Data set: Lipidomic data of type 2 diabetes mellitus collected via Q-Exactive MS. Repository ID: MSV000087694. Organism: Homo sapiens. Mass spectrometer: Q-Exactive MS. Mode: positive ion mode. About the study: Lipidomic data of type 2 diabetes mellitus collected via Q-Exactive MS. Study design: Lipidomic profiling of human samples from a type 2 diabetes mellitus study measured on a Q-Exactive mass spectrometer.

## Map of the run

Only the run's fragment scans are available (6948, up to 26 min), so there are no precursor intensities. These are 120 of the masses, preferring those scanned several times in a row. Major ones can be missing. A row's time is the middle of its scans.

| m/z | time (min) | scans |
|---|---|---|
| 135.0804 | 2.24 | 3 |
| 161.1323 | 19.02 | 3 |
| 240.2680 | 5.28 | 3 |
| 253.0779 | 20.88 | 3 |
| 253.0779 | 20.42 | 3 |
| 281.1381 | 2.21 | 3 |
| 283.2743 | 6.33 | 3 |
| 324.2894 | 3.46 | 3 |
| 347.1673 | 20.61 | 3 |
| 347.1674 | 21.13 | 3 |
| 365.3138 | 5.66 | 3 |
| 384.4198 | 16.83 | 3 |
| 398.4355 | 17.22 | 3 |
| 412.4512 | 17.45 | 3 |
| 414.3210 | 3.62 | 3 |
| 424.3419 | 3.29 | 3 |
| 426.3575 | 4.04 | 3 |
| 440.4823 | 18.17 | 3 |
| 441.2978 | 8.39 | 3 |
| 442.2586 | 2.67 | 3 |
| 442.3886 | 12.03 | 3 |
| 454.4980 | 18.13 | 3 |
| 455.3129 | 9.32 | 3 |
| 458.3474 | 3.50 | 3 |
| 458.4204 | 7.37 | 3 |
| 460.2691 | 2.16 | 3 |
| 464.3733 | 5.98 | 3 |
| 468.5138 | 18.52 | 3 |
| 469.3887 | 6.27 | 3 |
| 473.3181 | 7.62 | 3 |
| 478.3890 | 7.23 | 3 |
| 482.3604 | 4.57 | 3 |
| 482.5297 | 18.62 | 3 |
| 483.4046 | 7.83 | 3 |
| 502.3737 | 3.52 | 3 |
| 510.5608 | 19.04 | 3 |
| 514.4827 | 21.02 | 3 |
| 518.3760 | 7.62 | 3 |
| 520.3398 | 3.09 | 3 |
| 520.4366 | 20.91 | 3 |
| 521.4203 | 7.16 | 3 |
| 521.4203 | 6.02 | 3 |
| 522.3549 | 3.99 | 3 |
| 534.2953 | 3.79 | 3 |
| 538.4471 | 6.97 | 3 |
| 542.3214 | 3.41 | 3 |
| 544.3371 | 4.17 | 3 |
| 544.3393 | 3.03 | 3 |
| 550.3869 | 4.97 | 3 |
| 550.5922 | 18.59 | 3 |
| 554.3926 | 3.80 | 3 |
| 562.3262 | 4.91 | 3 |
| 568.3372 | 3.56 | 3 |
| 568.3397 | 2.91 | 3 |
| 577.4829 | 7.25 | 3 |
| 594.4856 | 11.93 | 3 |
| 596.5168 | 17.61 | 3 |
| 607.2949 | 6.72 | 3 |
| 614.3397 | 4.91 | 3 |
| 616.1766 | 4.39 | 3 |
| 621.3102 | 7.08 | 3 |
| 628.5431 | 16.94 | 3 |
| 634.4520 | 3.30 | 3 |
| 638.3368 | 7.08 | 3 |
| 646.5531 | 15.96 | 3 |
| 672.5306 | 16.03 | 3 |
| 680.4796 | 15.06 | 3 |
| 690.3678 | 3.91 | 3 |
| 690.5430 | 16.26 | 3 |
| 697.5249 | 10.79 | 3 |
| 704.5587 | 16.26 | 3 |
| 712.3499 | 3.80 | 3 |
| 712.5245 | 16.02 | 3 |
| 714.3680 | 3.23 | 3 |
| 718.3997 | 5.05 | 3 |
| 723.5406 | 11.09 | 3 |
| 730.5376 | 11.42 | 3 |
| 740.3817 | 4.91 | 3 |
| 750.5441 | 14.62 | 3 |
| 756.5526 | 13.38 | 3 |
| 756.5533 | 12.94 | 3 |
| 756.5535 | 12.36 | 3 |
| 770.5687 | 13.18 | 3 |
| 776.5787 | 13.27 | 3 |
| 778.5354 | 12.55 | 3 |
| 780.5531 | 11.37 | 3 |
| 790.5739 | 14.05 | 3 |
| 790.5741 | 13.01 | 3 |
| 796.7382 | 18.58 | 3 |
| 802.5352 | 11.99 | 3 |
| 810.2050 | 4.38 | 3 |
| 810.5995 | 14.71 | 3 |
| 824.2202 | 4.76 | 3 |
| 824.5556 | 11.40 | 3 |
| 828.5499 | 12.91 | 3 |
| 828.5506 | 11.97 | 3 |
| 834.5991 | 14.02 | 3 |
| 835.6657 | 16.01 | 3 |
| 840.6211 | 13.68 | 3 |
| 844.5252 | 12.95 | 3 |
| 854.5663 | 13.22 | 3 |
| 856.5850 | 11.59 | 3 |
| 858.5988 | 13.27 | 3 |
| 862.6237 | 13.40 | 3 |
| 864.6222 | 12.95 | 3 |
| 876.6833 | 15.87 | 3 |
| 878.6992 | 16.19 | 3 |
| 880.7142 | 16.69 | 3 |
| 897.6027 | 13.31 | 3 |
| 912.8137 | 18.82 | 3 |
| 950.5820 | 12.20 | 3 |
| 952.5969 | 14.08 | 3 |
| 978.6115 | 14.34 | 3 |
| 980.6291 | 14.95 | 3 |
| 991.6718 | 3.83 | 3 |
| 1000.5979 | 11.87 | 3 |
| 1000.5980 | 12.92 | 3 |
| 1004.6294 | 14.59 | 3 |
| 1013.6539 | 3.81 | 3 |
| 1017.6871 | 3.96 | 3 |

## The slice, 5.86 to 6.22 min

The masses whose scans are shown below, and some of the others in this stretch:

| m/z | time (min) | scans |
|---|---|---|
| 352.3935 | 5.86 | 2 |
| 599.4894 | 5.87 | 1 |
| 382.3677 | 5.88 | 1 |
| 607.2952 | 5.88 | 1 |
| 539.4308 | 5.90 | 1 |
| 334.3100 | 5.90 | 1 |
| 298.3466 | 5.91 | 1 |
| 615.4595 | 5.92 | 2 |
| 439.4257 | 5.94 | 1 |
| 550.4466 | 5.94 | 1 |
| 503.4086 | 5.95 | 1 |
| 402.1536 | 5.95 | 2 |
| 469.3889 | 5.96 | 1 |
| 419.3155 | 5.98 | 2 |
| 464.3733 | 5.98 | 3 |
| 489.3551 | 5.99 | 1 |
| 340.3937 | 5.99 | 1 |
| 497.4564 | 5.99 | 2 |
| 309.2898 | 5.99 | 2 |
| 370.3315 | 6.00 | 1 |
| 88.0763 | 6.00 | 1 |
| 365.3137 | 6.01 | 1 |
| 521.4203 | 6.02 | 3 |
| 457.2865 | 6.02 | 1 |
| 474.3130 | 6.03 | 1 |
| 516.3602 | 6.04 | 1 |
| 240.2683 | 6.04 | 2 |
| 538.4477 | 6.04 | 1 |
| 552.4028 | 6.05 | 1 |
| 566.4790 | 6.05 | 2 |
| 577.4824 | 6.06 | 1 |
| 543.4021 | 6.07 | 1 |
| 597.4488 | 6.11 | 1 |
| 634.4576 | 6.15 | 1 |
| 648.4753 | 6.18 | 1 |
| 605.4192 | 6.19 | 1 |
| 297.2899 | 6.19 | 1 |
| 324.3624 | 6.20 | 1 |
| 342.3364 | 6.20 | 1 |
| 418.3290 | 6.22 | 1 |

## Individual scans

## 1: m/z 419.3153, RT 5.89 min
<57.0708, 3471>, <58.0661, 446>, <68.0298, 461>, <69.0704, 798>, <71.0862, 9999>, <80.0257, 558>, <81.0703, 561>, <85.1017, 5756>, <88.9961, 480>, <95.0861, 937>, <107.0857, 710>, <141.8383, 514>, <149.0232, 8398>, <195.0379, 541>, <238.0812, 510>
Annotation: Likely formula C26H42O4 ([M+H]+, ion C26H43O4+). (p = 0.96).
Peak formulas, by exact mass:
- 57.0708 C4H9+
- 69.0704 C5H9+
- 71.0862 C5H11+
- 81.0703 C6H9+
- 85.1017 C6H13+
- 95.0861 C7H11+
- 107.0857 C8H11+
- 149.0232 C8H5O3+

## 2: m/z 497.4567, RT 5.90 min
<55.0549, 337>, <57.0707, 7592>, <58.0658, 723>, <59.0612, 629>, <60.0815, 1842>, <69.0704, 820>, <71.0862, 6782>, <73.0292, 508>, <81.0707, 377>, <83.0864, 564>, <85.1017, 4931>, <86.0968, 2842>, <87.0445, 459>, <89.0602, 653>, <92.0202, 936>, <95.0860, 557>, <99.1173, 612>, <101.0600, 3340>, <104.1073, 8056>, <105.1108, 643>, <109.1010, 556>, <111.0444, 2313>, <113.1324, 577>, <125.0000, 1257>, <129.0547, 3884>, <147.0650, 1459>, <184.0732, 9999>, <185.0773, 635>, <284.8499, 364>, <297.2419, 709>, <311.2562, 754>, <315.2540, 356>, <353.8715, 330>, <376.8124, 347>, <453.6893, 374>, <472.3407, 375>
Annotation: By mass alone: 129.0547 C6H9O3+, 113.1324 C8H17+, 111.0444 C6H7O2+, 109.1010 C8H13+, 104.1073 C5H14NO+, 101.0600 C5H9O2+, 99.1173 C7H15+, 95.0860 C7H11+, 89.0602 C4H9O2+, 86.0968 C5H12N+, 85.1017 C6H13+, 71.0862 C5H11+, 69.0704 C5H9+, 60.0815 C3H10N+, 58.0658 C3H8N+.

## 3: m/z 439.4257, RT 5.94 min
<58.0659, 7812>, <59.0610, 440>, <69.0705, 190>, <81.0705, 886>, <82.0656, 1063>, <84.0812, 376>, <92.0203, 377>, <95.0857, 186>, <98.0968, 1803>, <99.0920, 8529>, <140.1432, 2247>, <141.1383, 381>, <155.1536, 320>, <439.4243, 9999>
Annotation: By mass alone: 99.0920 C5H11N2+, 98.0968 C6H12N+, 82.0656 C5H8N+, 81.0705 C6H9+, 59.0610 C2H7N2+.

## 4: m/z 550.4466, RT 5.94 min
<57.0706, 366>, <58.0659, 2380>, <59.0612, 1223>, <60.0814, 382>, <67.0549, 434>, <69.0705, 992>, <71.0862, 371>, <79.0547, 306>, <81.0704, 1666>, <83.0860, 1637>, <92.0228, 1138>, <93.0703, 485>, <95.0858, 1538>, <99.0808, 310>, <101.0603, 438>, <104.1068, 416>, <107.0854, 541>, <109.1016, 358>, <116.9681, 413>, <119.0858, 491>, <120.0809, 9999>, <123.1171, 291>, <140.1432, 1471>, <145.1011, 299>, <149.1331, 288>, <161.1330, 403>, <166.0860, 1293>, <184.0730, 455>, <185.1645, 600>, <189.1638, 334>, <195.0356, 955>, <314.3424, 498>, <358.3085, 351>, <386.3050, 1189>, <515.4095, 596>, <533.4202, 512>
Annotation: Tentative formulas, best first: C33H60NO5+, score 0.79. If C33H60NO5+: assigned ions: 533.4202 C33H57O5+, 515.4095 C33H55O4+, 314.3424 C20H44NO+, 166.0860 C9H12NO2+, 161.1330 C12H17+, 119.0858 C9H11+, 107.0854 C8H11+, 101.0603 C5H9O2+, 95.0858 C7H11+, 93.0703 C7H9+, 83.0860 C6H11+, 81.0704 C6H9+, 69.0705 C5H9+, 67.0549 C5H7+.

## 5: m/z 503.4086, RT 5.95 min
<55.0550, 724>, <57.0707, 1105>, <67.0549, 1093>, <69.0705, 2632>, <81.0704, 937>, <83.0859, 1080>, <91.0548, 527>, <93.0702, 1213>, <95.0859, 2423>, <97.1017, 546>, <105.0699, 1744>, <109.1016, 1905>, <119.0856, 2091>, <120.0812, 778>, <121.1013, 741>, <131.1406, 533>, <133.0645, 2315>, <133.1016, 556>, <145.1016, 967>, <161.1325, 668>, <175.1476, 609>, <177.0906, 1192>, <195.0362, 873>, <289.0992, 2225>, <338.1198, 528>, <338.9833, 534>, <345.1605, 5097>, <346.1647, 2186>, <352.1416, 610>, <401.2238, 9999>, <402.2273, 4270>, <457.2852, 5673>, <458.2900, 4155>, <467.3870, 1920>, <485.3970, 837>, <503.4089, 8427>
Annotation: Tentative composition C32H55O4+. This scan alone may not settle the call. Some main peaks are unassigned, so the spectrum may be mixed.

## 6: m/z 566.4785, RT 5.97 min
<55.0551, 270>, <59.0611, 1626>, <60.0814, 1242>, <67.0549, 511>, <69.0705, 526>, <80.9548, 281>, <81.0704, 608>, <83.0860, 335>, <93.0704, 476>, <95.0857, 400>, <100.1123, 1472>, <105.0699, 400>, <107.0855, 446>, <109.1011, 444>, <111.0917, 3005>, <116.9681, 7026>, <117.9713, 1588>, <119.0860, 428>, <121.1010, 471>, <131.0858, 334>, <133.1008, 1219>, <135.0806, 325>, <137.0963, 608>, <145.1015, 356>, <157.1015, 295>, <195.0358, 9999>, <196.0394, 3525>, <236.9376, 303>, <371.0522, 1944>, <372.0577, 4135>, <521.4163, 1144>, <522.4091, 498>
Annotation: By mass alone: 137.0963 C9H13O+, 111.0917 C6H11N2+, 100.1123 C6H14N+, 81.0704 C6H9+, 69.0705 C5H9+, 67.0549 C5H7+, 60.0814 C3H10N+.

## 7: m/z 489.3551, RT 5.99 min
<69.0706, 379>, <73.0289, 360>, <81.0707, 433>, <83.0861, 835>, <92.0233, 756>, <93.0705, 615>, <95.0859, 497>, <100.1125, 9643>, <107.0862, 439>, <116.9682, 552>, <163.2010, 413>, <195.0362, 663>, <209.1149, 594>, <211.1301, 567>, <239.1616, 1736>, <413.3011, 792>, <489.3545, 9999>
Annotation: By mass alone: 100.1125 C6H14N+, 95.0859 C7H11+, 93.0705 C7H9+, 83.0861 C6H11+.

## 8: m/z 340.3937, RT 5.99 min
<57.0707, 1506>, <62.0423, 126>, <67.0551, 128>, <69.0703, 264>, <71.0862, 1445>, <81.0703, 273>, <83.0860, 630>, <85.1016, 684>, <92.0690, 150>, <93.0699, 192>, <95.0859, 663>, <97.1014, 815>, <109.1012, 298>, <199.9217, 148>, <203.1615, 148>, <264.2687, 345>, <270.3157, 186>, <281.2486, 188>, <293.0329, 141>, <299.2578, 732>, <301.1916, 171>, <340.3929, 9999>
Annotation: Tentative composition C23H50N+. This scan alone may not settle the call. (p = 0.74).
Peak formulas, by exact mass:
- 57.0707 C4H9+
- 69.0703 C5H9+
- 71.0862 C5H11+
- 83.0860 C6H11+
- 85.1016 C6H13+
- 97.1014 C7H13+
- 270.3157 C18H40N+ loss of C5H10
- 340.3929 precursor

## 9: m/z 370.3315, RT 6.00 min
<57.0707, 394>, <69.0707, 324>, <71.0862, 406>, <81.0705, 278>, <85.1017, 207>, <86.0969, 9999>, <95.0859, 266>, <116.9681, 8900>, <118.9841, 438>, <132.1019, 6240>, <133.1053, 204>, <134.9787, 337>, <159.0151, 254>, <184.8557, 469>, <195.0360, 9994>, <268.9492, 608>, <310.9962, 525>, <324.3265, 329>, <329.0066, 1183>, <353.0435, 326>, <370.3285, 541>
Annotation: Tentatively Leu-C16:0, CCCCCCCCCCCCCCCC(=O)NC(CC(C)C)C(=O)O or a related isomer (C22H43NO3, [M+H]+). Some main peaks are unassigned, so the spectrum may be mixed.

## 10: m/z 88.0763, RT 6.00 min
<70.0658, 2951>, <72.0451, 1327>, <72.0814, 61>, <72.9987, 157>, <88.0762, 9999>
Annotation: Likely formula C4H9NO ([M+H]+, ion C4H10NO+). (p = 0.83).
Peak formulas, by exact mass:
- 70.0658 C4H8N+ loss of H2O
- 72.0451 C3H6NO+ loss of CH4
- 88.0762 precursor

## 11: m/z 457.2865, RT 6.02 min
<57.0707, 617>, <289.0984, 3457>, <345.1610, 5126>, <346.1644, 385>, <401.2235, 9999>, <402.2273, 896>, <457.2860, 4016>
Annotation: Likely formula C28H41O3P ([M+H]+, ion C28H42O3P+).

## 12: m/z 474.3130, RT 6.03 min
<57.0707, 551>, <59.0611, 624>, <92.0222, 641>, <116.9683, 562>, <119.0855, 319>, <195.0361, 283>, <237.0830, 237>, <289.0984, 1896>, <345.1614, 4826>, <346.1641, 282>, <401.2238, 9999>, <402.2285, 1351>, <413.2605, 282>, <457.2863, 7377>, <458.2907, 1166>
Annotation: Appears at about the same time as scan 11, and together they fit one molecule, C28H41O3P, as [M+H]+ there and [M+NH4]+ here. That would make the ion C28H45NO3P+.
Peak formulas, by exact mass:
- 57.0707 C4H9+
- 345.1614 C20H26O3P+
- 401.2238 C24H34O3P+ loss of C4H11N

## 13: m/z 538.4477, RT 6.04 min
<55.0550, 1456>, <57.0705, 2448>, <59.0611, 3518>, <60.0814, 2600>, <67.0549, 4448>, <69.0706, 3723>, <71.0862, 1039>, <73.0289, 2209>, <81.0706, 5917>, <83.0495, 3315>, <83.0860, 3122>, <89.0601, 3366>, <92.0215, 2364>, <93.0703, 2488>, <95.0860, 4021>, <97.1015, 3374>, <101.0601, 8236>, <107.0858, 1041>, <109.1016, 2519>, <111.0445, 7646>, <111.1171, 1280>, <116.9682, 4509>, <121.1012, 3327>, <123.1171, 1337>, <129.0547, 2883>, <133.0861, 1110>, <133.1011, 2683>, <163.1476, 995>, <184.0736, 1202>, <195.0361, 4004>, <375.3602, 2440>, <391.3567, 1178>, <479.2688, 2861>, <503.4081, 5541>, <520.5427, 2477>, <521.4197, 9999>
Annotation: By mass alone: 133.1011 C10H13+, 133.0861 C6H13O3+, 129.0547 C6H9O3+, 123.1171 C9H15+, 121.1012 C9H13+, 111.1171 C8H15+, 111.0445 C6H7O2+, 109.1016 C8H13+, 107.0858 C8H11+, 101.0601 C5H9O2+, 97.1015 C7H13+, 95.0860 C7H11+, 93.0703 C7H9+, 89.0601 C4H9O2+, 83.0860 C6H11+, 83.0495 C5H7O+, 81.0706 C6H9+, 73.0289 C3H5O2+, 71.0862 C5H11+, 69.0706 C5H9+, 67.0549 C5H7+, 60.0814 C3H10N+, 59.0611 C2H7N2+, 57.0705 C4H9+.

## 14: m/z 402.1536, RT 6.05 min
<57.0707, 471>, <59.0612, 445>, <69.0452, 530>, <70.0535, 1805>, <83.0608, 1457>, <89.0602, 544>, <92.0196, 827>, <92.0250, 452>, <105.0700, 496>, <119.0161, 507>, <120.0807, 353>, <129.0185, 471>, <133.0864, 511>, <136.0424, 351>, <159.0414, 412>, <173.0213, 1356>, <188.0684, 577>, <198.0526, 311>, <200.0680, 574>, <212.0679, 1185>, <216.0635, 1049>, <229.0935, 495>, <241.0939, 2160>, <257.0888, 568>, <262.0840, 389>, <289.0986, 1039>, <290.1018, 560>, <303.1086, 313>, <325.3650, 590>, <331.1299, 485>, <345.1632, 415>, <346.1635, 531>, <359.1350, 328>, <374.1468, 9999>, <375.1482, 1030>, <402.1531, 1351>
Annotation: By mass alone: 133.0864 C6H13O3+, 89.0602 C4H9O2+, 83.0608 C4H7N2+, 69.0452 C3H5N2+.

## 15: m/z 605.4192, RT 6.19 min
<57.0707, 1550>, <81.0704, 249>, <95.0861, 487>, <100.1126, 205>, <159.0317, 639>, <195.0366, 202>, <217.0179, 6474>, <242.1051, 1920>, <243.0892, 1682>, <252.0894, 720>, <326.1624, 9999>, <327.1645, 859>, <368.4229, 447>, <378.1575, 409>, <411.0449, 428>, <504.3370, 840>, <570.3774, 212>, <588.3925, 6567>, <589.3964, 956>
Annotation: Tentative formulas, best first: C31H61N2O7S+, score 0.16.

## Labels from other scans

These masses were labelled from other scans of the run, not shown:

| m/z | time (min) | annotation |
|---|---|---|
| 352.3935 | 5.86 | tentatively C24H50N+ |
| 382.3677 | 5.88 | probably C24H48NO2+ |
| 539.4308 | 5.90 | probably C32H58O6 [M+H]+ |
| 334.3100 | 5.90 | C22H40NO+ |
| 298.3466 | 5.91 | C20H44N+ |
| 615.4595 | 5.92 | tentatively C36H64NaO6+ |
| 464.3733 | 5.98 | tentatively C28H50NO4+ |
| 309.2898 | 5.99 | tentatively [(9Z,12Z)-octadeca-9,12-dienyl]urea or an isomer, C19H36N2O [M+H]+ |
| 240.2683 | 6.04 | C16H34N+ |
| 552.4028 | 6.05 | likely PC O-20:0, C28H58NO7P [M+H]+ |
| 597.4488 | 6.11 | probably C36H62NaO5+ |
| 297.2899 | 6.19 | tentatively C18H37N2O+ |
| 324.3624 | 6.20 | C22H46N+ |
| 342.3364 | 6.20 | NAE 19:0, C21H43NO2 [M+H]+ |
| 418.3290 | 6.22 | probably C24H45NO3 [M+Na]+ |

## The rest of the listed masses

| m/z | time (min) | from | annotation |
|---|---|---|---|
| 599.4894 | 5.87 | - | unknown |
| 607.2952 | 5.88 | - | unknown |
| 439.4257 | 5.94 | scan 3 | unknown |
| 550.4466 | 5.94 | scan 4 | unknown |
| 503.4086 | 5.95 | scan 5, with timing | probably [M+H-2H2O]+ of the molecule that gives 539.4308 (C32H58O6) |
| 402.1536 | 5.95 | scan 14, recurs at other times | unknown (perhaps background, or a peak's tail) |
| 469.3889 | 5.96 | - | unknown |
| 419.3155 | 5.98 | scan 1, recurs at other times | probably C26H42O4 [M+H]+ (perhaps background, or a peak's tail) |
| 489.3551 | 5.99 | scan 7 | unknown |
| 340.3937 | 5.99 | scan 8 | tentatively C23H50N+ |
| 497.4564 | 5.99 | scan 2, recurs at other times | unknown (perhaps background, or a peak's tail) |
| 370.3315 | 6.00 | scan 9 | tentatively Leu-C16:0 or an isomer, C22H43NO3 [M+H]+ (the spectrum may be mixed) |
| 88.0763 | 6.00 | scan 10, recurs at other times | probably C4H9NO [M+H]+ (perhaps background, or a peak's tail) |
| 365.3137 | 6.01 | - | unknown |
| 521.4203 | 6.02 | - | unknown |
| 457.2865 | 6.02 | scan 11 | probably C28H41O3P [M+H]+ |
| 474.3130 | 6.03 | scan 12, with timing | probably [M+NH4]+ of the molecule that gives 457.2865 (C28H41O3P) |
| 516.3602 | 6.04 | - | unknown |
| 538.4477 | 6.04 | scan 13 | unknown |
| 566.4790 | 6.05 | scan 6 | unknown |
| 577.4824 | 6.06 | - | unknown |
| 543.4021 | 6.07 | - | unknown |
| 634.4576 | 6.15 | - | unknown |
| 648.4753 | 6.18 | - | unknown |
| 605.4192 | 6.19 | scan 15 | unknown |

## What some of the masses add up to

- At 5.90 min, 2 masses probably come from one molecule, C32H58O6: 539.4308 [M+H]+ and 503.4086 [M+H-2H2O]+.
- At 6.02 min, 2 masses probably come from one molecule, C28H41O3P: 457.2865 [M+H]+ and 474.3130 [M+NH4]+.